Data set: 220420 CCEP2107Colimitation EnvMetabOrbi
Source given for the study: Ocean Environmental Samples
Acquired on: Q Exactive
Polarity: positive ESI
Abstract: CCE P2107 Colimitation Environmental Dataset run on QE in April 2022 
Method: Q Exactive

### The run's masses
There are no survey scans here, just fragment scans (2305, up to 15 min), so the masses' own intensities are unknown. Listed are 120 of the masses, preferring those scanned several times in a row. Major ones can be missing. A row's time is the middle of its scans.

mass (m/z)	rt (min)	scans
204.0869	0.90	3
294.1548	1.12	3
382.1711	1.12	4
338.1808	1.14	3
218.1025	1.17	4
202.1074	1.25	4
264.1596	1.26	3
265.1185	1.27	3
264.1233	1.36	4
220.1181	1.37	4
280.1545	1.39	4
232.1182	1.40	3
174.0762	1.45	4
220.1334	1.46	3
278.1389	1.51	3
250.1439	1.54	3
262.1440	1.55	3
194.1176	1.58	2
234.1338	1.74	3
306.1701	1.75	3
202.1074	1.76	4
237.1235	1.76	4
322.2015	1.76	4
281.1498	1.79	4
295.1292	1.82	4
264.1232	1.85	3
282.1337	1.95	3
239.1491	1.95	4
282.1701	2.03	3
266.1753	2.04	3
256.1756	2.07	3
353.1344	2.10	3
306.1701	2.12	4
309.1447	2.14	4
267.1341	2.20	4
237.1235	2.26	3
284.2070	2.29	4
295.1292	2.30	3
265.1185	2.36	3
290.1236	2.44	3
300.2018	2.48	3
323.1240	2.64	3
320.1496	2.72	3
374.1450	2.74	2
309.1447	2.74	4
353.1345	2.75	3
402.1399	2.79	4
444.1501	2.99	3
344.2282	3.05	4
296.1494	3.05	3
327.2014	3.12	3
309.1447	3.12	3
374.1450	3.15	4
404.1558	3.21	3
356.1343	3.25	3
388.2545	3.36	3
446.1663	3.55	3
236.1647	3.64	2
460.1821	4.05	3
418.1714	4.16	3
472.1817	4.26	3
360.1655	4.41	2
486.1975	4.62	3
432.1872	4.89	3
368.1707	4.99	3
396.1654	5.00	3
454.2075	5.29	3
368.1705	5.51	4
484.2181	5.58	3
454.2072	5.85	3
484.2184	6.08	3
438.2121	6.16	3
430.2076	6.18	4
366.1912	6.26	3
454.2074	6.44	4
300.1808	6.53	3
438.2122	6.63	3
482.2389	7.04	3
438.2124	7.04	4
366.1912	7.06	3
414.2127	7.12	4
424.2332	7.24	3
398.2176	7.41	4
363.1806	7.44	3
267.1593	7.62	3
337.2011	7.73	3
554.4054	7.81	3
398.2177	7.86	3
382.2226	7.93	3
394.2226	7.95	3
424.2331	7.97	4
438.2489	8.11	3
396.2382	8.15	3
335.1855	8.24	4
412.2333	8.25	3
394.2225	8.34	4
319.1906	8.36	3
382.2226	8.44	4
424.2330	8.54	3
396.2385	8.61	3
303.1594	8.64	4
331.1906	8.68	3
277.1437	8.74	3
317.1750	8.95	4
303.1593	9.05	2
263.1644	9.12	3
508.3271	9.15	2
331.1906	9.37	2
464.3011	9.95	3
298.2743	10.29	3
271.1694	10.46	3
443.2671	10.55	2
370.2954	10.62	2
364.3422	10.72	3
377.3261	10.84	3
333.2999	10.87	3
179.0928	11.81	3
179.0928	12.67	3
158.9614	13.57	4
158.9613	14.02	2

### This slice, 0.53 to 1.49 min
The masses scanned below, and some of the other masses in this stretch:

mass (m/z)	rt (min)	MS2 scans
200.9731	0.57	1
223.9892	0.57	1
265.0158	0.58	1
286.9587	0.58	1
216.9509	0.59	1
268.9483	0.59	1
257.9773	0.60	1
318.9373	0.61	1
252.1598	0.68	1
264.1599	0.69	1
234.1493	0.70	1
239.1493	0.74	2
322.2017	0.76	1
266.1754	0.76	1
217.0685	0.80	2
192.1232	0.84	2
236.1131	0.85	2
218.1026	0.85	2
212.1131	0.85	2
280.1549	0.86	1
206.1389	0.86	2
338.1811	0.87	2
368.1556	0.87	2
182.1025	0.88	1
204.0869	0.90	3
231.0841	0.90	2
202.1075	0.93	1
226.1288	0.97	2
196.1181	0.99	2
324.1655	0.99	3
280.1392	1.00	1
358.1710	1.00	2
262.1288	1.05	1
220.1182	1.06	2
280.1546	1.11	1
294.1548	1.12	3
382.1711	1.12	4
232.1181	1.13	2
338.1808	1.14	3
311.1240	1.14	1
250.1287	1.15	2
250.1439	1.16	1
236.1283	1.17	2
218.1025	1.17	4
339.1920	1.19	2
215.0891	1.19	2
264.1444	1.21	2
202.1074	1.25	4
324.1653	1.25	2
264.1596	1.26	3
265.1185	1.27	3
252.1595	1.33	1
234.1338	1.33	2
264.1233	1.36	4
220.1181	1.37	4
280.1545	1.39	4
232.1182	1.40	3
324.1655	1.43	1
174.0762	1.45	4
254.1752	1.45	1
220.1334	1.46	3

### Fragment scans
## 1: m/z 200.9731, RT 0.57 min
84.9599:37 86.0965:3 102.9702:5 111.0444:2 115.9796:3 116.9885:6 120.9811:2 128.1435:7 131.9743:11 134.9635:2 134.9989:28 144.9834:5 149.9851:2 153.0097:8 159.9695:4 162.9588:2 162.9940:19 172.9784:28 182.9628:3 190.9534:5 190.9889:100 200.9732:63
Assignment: Probably not a sample metabolite as such: calcium adduct ion, CaC8H3NO3+.

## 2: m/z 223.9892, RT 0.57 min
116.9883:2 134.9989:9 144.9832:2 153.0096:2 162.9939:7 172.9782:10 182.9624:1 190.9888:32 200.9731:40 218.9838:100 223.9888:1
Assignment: Likely metal adduct ion.

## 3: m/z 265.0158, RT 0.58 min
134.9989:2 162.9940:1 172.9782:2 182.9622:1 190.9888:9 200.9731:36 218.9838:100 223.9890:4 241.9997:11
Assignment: Likely metal adduct ion.

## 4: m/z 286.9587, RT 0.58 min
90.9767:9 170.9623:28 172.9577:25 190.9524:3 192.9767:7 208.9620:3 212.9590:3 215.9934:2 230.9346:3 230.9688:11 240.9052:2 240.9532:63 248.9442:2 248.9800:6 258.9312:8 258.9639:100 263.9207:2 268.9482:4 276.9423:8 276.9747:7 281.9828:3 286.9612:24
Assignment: Likely inorganic or metal-containing ion.

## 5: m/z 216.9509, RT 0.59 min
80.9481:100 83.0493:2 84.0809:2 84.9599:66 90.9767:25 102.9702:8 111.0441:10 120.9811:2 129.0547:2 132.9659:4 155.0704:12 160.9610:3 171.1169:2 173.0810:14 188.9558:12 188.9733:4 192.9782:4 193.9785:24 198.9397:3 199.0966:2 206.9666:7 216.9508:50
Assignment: Likely inorganic or metal-containing ion.

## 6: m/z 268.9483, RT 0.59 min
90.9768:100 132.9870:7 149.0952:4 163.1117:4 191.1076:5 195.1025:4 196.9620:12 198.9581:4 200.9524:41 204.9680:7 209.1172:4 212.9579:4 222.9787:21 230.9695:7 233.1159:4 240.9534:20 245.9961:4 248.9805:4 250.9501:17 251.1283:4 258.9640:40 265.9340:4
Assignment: Likely inorganic or metal-containing ion.

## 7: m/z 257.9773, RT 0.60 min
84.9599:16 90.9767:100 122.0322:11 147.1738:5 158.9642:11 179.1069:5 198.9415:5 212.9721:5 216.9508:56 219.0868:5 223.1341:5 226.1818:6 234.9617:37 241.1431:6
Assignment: Likely inorganic or metal-containing ion.

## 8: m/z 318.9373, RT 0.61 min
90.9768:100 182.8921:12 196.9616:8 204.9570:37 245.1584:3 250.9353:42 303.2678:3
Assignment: Likely inorganic or metal-containing ion.

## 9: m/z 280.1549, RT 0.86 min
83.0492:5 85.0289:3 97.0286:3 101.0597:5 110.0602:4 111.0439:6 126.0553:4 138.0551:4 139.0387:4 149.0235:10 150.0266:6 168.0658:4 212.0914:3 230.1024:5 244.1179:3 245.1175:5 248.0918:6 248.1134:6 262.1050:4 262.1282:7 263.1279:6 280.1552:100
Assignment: Best ion formula, uncertain: C15H22NO4+.
Peak formulas, by exact mass:
  m/z 83.0492 C5H7O+
  m/z 85.0289 C4H5O2+
  m/z 97.0286 C5H5O2+
  m/z 101.0597 C5H9O2+
  m/z 110.0602 C6H8NO+
  m/z 111.0439 C6H7O2+
  m/z 126.0553 C6H8NO2+
  m/z 138.0551 C7H8NO2+
  m/z 139.0387 C7H7O3+
  m/z 149.0235 C8H5O3+
  m/z 168.0658 C8H10NO3+
  m/z 212.0914 C10H14NO4+ loss of C5H8
  m/z 245.1175 C15H17O3+ loss of H2O + NH3
  m/z 263.1279 C15H19O4+ loss of NH3
  m/z 280.1552 precursor

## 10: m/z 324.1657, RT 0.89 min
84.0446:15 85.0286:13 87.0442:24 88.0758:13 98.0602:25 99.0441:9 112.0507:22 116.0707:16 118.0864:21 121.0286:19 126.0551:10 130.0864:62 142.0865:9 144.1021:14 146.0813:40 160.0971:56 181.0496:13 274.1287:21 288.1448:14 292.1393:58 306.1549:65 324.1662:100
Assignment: Ion formula C13H26NO8+; adduct and structure open. A better scan would help confirm this.
Peak formulas, by exact mass:
  m/z 84.0446 C4H6NO+
  m/z 85.0286 C4H5O2+
  m/z 87.0442 C4H7O2+
  m/z 88.0758 C4H10NO+
  m/z 98.0602 C5H8NO+
  m/z 99.0441 C5H7O2+
  m/z 116.0707 C5H10NO2+
  m/z 118.0864 C5H12NO2+
  m/z 121.0286 C7H5O2+
  m/z 126.0551 C6H8NO2+
  m/z 130.0864 C6H12NO2+
  m/z 142.0865 C7H12NO2+
  m/z 144.1021 C7H14NO2+
  m/z 146.0813 C6H12NO3+
  m/z 160.0971 C7H14NO3+
  m/z 274.1287 C12H20NO6+
  m/z 288.1448 C13H22NO6+ loss of 2 H2O
  m/z 292.1393 C12H22NO7+ loss of CH4O
  m/z 306.1549 C13H24NO7+ loss of H2O
  m/z 324.1662 precursor

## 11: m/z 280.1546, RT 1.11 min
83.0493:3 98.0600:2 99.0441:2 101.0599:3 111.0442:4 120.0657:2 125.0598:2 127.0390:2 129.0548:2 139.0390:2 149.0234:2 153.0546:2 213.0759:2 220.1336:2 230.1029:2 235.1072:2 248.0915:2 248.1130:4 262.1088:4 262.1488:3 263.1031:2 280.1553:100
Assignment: Best ion formula, uncertain: C15H22NO4+.
Peak formulas, by exact mass:
  m/z 83.0493 C5H7O+
  m/z 98.0600 C5H8NO+
  m/z 99.0441 C5H7O2+
  m/z 101.0599 C5H9O2+
  m/z 111.0442 C6H7O2+
  m/z 120.0657 C4H10NO3+
  m/z 125.0598 C7H9O2+
  m/z 127.0390 C6H7O3+
  m/z 129.0548 C6H9O3+
  m/z 139.0390 C7H7O3+
  m/z 149.0234 C8H5O3+
  m/z 153.0546 C8H9O3+
  m/z 220.1336 C13H18NO2+ loss of C2H4O2
  m/z 280.1553 precursor

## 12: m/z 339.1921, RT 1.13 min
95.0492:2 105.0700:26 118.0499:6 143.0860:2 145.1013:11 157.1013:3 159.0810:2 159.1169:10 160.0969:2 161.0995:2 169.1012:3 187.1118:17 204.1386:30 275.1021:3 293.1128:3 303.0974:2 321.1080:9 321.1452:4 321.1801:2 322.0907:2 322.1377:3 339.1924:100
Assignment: Formula candidates: C17H27N2O5+ 0.79. If right, neutral C17H26N2O5, [M+H]+. Under C17H27N2O5+: peaks explained: 204.1386 C13H18NO+, 187.1118 C13H15O+, 169.1012 C13H13+, 160.0969 C7H14NO3+, 159.1169 C12H15+, 159.0810 C11H11O+, 157.1013 C12H13+, 143.0860 C11H11+, 118.0499 C4H8NO3+, 105.0700 C8H9+, 95.0492 C6H7O+. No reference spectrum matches.

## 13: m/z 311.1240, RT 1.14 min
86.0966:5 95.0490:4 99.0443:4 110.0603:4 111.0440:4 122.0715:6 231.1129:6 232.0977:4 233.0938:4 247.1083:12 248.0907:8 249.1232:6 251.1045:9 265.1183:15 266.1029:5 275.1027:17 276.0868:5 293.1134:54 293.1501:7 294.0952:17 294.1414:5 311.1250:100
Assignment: Ion C14H19N2O6+, likely [M+H]+ of C14H18N2O6; structure open.
Peak formulas, by exact mass:
  m/z 86.0966 C5H12N+
  m/z 95.0490 C6H7O+
  m/z 99.0443 C5H7O2+
  m/z 110.0603 C6H8NO+
  m/z 111.0440 C6H7O2+
  m/z 231.1129 C13H15N2O2+ loss of CH4O4
  m/z 232.0977 C13H14NO3+ loss of CH5NO3
  m/z 247.1083 C13H15N2O3+ loss of CH2O2 + H2O
  m/z 249.1232 C13H17N2O3+ loss of CH2O3
  m/z 265.1183 C13H17N2O4+ loss of CH2O2
  m/z 266.1029 C13H16NO5+ loss of CH3NO
  m/z 275.1027 C14H15N2O4+ loss of 2 H2O
  m/z 276.0868 C14H14NO5+ loss of H2O + NH3
  m/z 293.1134 C14H17N2O5+ loss of H2O
  m/z 311.1250 precursor

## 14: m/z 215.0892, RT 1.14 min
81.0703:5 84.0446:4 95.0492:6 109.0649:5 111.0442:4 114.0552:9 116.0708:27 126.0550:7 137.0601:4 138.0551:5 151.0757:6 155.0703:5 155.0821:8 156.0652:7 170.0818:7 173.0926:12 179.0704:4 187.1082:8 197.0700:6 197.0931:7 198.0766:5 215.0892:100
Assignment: Best ion formula, uncertain: C8H16NaO5+. A better scan would help confirm this.

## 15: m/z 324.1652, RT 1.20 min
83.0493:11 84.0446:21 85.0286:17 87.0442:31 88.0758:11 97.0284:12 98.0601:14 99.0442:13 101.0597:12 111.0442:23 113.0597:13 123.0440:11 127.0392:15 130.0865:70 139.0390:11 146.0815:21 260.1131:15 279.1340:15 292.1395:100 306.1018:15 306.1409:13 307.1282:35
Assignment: Best ion formula, uncertain: C13H26NO8+.
Peak formulas, by exact mass:
  m/z 83.0493 C5H7O+
  m/z 84.0446 C4H6NO+
  m/z 85.0286 C4H5O2+
  m/z 87.0442 C4H7O2+
  m/z 88.0758 C4H10NO+
  m/z 97.0284 C5H5O2+
  m/z 98.0601 C5H8NO+
  m/z 99.0442 C5H7O2+
  m/z 101.0597 C5H9O2+
  m/z 111.0442 C6H7O2+
  m/z 113.0597 C6H9O2+
  m/z 123.0440 C7H7O2+
  m/z 127.0392 C6H7O3+
  m/z 130.0865 C6H12NO2+
  m/z 139.0390 C7H7O3+
  m/z 146.0815 C6H12NO3+
  m/z 260.1131 C11H18NO6+
  m/z 292.1395 C12H22NO7+ loss of CH4O

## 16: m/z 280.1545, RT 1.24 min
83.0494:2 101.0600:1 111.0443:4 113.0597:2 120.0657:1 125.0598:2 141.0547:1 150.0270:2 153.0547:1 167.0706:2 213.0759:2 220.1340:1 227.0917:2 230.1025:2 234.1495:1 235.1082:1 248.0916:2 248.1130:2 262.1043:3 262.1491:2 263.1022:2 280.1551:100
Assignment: Best ion formula, uncertain: C15H22NO4+.
Peak formulas, by exact mass:
  m/z 83.0494 C5H7O+
  m/z 101.0600 C5H9O2+
  m/z 111.0443 C6H7O2+
  m/z 113.0597 C6H9O2+
  m/z 120.0657 C4H10NO3+
  m/z 125.0598 C7H9O2+
  m/z 141.0547 C7H9O3+
  m/z 153.0547 C8H9O3+
  m/z 167.0706 C9H11O3+
  m/z 220.1340 C13H18NO2+ loss of C2H4O2
  m/z 234.1495 C14H20NO2+ loss of CH2O2
  m/z 280.1551 precursor

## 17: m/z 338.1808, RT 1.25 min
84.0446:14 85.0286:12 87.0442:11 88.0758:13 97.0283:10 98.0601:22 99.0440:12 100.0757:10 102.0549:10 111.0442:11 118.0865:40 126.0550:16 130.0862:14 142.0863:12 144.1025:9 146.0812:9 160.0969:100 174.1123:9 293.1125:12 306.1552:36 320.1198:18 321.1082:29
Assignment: Ion C14H28NO8+, likely [M+H]+ of C14H27NO8; structure open.
Peak formulas, by exact mass:
  m/z 84.0446 C4H6NO+
  m/z 85.0286 C4H5O2+
  m/z 87.0442 C4H7O2+
  m/z 88.0758 C4H10NO+
  m/z 97.0283 C5H5O2+
  m/z 98.0601 C5H8NO+
  m/z 99.0440 C5H7O2+
  m/z 100.0757 C5H10NO+
  m/z 102.0549 C4H8NO2+
  m/z 111.0442 C6H7O2+
  m/z 118.0865 C5H12NO2+
  m/z 126.0550 C6H8NO2+
  m/z 130.0862 C6H12NO2+
  m/z 142.0863 C7H12NO2+
  m/z 144.1025 C7H14NO2+
  m/z 146.0812 C6H12NO3+
  m/z 160.0969 C7H14NO3+
  m/z 174.1123 C8H16NO3+
  m/z 306.1552 C13H24NO7+ loss of CH4O

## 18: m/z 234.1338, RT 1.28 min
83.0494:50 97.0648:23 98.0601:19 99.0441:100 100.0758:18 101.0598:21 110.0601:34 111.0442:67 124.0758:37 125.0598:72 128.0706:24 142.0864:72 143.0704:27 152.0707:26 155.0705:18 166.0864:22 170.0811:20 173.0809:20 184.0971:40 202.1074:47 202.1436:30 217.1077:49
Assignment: Tentatively N-(4-hydroxy-2,5-dimethoxy-6-methyloxan-3-yl)acetamide, COC1OC(C)C(OC)C(O)C1NC(C)=O or a related isomer (C10H19NO5, [M+H]+). Likely class: Organooxygen compounds.
Peak formulas, by exact mass:
  m/z 83.0494 C5H7O+
  m/z 97.0648 C6H9O+
  m/z 98.0601 C5H8NO+
  m/z 99.0441 C5H7O2+
  m/z 100.0758 C5H10NO+
  m/z 101.0598 C5H9O2+
  m/z 110.0601 C6H8NO+
  m/z 111.0442 C6H7O2+
  m/z 124.0758 C7H10NO+
  m/z 125.0598 C7H9O2+
  m/z 128.0706 C6H10NO2+
  m/z 142.0864 C7H12NO2+ loss of C3H8O3
  m/z 143.0704 C7H11O3+ loss of C3H9NO2
  m/z 152.0707 C8H10NO2+
  m/z 155.0705 C8H11O3+
  m/z 166.0864 C9H12NO2+
  m/z 170.0811 C8H12NO3+
  m/z 173.0809 C8H13O4+ loss of C2H7NO
  m/z 184.0971 C9H14NO3+
  m/z 202.1074 C9H16NO4+ loss of CH4O
  m/z 217.1077 C10H17O5+ loss of NH3

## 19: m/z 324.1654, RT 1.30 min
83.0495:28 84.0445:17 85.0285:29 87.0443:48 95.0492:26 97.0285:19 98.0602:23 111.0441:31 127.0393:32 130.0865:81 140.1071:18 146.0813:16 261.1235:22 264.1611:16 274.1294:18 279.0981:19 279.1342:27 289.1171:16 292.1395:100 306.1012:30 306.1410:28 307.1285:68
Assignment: Best ion formula, uncertain: C13H26NO8+.
Peak formulas, by exact mass:
  m/z 83.0495 C5H7O+
  m/z 84.0445 C4H6NO+
  m/z 85.0285 C4H5O2+
  m/z 87.0443 C4H7O2+
  m/z 95.0492 C6H7O+
  m/z 97.0285 C5H5O2+
  m/z 98.0602 C5H8NO+
  m/z 111.0441 C6H7O2+
  m/z 127.0393 C6H7O3+
  m/z 130.0865 C6H12NO2+
  m/z 140.1071 C8H14NO+
  m/z 146.0813 C6H12NO3+
  m/z 274.1294 C12H20NO6+
  m/z 292.1395 C12H22NO7+ loss of CH4O

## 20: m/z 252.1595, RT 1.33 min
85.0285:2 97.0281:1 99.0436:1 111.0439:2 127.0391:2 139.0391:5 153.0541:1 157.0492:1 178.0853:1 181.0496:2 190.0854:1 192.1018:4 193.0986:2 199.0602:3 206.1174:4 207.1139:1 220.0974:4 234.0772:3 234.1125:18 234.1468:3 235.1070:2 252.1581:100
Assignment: Mass differences fit C2H6O to 206.1174. Low-mass fragments fit 139.0391 C7H7O3+, 127.0391 C6H7O3+, 111.0439 C6H7O2+, 97.0281 C5H5O2+, 85.0285 C4H5O2+. No confident formula. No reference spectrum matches.

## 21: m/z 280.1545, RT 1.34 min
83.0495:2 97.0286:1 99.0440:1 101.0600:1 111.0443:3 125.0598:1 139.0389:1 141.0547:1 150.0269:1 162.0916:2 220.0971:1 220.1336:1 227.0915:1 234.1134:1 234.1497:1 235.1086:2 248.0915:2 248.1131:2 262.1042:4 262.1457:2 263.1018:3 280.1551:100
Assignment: Best ion formula, uncertain: C15H22NO4+.
Peak formulas, by exact mass:
  m/z 83.0495 C5H7O+
  m/z 97.0286 C5H5O2+
  m/z 99.0440 C5H7O2+
  m/z 101.0600 C5H9O2+
  m/z 111.0443 C6H7O2+
  m/z 125.0598 C7H9O2+
  m/z 139.0389 C7H7O3+
  m/z 141.0547 C7H9O3+
  m/z 162.0916 C10H12NO+
  m/z 220.0971 C12H14NO3+ loss of C3H8O
  m/z 220.1336 C13H18NO2+ loss of C2H4O2
  m/z 234.1134 C13H16NO3+ loss of C2H6O
  m/z 234.1497 C14H20NO2+ loss of CH2O2
  m/z 280.1551 precursor

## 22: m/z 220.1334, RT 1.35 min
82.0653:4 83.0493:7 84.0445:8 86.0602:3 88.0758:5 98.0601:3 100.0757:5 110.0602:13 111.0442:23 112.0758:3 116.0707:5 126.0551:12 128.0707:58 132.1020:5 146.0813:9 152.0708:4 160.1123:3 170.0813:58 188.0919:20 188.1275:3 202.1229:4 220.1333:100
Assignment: Ion C13H18NO2+, likely [M+H]+ of C13H17NO2; structure open.
Peak formulas, by exact mass:
  m/z 82.0653 C5H8N+
  m/z 83.0493 C5H7O+
  m/z 84.0445 C4H6NO+
  m/z 86.0602 C4H8NO+
  m/z 88.0758 C4H10NO+
  m/z 98.0601 C5H8NO+
  m/z 100.0757 C5H10NO+
  m/z 110.0602 C6H8NO+
  m/z 111.0442 C6H7O2+
  m/z 112.0758 C6H10NO+
  m/z 116.0707 C5H10NO2+
  m/z 126.0551 C6H8NO2+ loss of C7H10
  m/z 128.0707 C6H10NO2+ loss of C7H8
  m/z 132.1020 C6H14NO2+ loss of C7H4
  m/z 152.0708 C8H10NO2+ loss of C5H8
  m/z 160.1123 C11H14N+ loss of C2H4O2
  m/z 202.1229 C13H16NO+ loss of H2O
  m/z 220.1333 precursor

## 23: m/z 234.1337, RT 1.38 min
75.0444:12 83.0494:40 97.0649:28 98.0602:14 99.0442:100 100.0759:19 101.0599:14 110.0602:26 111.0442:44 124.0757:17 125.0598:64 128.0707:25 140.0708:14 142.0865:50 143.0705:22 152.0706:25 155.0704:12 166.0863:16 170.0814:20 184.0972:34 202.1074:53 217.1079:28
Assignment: Tentatively N-(4-hydroxy-2,5-dimethoxy-6-methyloxan-3-yl)acetamide, COC1OC(C)C(OC)C(O)C1NC(C)=O or a related isomer (C10H19NO5, [M+H]+). Likely class: Organooxygen compounds.
Peak formulas, by exact mass:
  m/z 75.0444 C3H7O2+
  m/z 83.0494 C5H7O+
  m/z 97.0649 C6H9O+
  m/z 98.0602 C5H8NO+
  m/z 99.0442 C5H7O2+
  m/z 100.0759 C5H10NO+
  m/z 101.0599 C5H9O2+
  m/z 110.0602 C6H8NO+
  m/z 111.0442 C6H7O2+
  m/z 124.0757 C7H10NO+
  m/z 125.0598 C7H9O2+
  m/z 128.0707 C6H10NO2+
  m/z 140.0708 C7H10NO2+
  m/z 142.0865 C7H12NO2+ loss of C3H8O3
  m/z 143.0705 C7H11O3+ loss of C3H9NO2
  m/z 152.0706 C8H10NO2+
  m/z 155.0704 C8H11O3+
  m/z 166.0863 C9H12NO2+
  m/z 170.0814 C8H12NO3+
  m/z 184.0972 C9H14NO3+
  m/z 202.1074 C9H16NO4+ loss of CH4O
  m/z 217.1079 C10H17O5+ loss of NH3

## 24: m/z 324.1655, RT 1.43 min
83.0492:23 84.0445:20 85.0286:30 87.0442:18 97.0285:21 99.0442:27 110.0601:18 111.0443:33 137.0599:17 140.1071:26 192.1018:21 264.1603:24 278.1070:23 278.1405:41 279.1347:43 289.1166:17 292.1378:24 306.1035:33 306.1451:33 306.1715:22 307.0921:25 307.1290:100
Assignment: Ion C13H26NO8+, likely [M+H]+ of C13H25NO8; structure open. Likely class: Organooxygen compounds. A better scan would help confirm this.
Peak formulas, by exact mass:
  m/z 83.0492 C5H7O+
  m/z 84.0445 C4H6NO+
  m/z 85.0286 C4H5O2+
  m/z 87.0442 C4H7O2+
  m/z 97.0285 C5H5O2+
  m/z 99.0442 C5H7O2+
  m/z 110.0601 C6H8NO+
  m/z 111.0443 C6H7O2+
  m/z 137.0599 C8H9O2+
  m/z 140.1071 C8H14NO+
  m/z 192.1018 C11H14NO2+

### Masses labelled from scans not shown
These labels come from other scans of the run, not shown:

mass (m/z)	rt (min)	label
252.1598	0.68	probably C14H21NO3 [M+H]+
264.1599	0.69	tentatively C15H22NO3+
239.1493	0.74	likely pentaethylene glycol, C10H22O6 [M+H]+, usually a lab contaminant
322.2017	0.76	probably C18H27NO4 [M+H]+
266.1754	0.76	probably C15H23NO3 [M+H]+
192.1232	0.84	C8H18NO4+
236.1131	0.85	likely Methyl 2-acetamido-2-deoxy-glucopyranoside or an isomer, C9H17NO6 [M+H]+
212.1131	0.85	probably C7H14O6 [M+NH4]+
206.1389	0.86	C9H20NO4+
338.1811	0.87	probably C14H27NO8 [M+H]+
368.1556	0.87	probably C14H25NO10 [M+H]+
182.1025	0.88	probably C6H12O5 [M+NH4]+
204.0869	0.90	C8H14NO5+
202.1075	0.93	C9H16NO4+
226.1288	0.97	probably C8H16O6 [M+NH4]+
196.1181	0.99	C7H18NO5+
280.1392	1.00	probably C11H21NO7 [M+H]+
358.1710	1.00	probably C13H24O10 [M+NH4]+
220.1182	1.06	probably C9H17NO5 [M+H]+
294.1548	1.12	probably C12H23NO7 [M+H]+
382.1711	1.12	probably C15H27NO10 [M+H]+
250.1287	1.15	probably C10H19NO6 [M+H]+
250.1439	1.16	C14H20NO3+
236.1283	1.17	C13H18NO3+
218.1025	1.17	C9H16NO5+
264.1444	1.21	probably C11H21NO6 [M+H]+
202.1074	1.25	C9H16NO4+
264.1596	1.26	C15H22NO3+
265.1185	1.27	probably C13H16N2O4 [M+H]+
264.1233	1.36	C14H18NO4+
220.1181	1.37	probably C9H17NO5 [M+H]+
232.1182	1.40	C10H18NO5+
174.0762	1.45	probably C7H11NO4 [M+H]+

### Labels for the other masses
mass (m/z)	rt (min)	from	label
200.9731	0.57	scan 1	probably a calcium adduct ion
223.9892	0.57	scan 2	probably a metal adduct ion
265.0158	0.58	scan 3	probably a metal adduct ion
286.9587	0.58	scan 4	probably an inorganic or metal-containing ion
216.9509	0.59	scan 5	probably an inorganic or metal-containing ion
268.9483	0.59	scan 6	probably an inorganic or metal-containing ion
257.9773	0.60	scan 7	probably an inorganic or metal-containing ion
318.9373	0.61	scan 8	probably an inorganic or metal-containing ion
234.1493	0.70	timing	probably [M+H-H2O]+ of the molecule that gives 252.1598 (C14H21NO3)
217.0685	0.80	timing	probably [M+Na]+ of the molecule that gives 212.1131 (C7H14O6)
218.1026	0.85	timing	probably [M+H-H2O]+ of the molecule that gives 236.1131 (likely Methyl 2-acetamido-2-deoxy-glucopyranoside or an isomer)
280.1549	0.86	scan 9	tentatively C15H22NO4+
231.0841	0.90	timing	probably [M+Na]+ of the molecule that gives 226.1288 (C8H16O6)
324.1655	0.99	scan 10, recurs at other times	probably C13H26NO8+ (perhaps background, or a peak's tail)
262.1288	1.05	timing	probably [M+H-H2O]+ of the molecule that gives 280.1392 (C11H21NO7)
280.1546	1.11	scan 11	tentatively C15H22NO4+
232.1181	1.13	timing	probably [M+H-H2O]+ of the molecule that gives 250.1287 (C10H19NO6)
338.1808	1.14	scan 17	probably C14H27NO8 [M+H]+
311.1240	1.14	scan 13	probably C14H18N2O6 [M+H]+
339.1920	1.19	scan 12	not assigned
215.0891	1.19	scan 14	tentatively C8H16NaO5+
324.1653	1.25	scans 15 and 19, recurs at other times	tentatively C13H26NO8+ (perhaps background, or a peak's tail)
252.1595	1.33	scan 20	not assigned
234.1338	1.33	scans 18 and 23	tentatively N-(4-hydroxy-2,5-dimethoxy-6-methyloxan-3-yl)acetamide or an isomer, C10H19NO5 [M+H]+
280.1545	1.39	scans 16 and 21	tentatively C15H22NO4+
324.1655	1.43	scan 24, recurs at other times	probably C13H25NO8 [M+H]+ (perhaps background, or a peak's tail)
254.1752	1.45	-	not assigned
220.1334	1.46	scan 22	probably C13H17NO2 [M+H]+

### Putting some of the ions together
- At 0.68 min, 2 masses probably come from one molecule, C14H21NO3: 252.1598 [M+H]+ and 234.1493 [M+H-H2O]+.
- At 0.85 min, 2 masses probably come from one molecule, likely Methyl 2-acetamido-2-deoxy-glucopyranoside or an isomer (C9H17NO6): 236.1131 [M+H]+ and 218.1026 [M+H-H2O]+.
- At 0.85 min, 2 masses probably come from one molecule, C7H14O6: 212.1131 [M+NH4]+ and 217.0685 [M+Na]+.
- At 0.97 min, 2 masses probably come from one molecule, C8H16O6: 226.1288 [M+NH4]+ and 231.0841 [M+Na]+.
- At 1.00 min, 2 masses probably come from one molecule, C11H21NO7: 280.1392 [M+H]+ and 262.1288 [M+H-H2O]+.
- At 1.15 min, 2 masses probably come from one molecule, C10H19NO6: 250.1287 [M+H]+ and 232.1181 [M+H-H2O]+.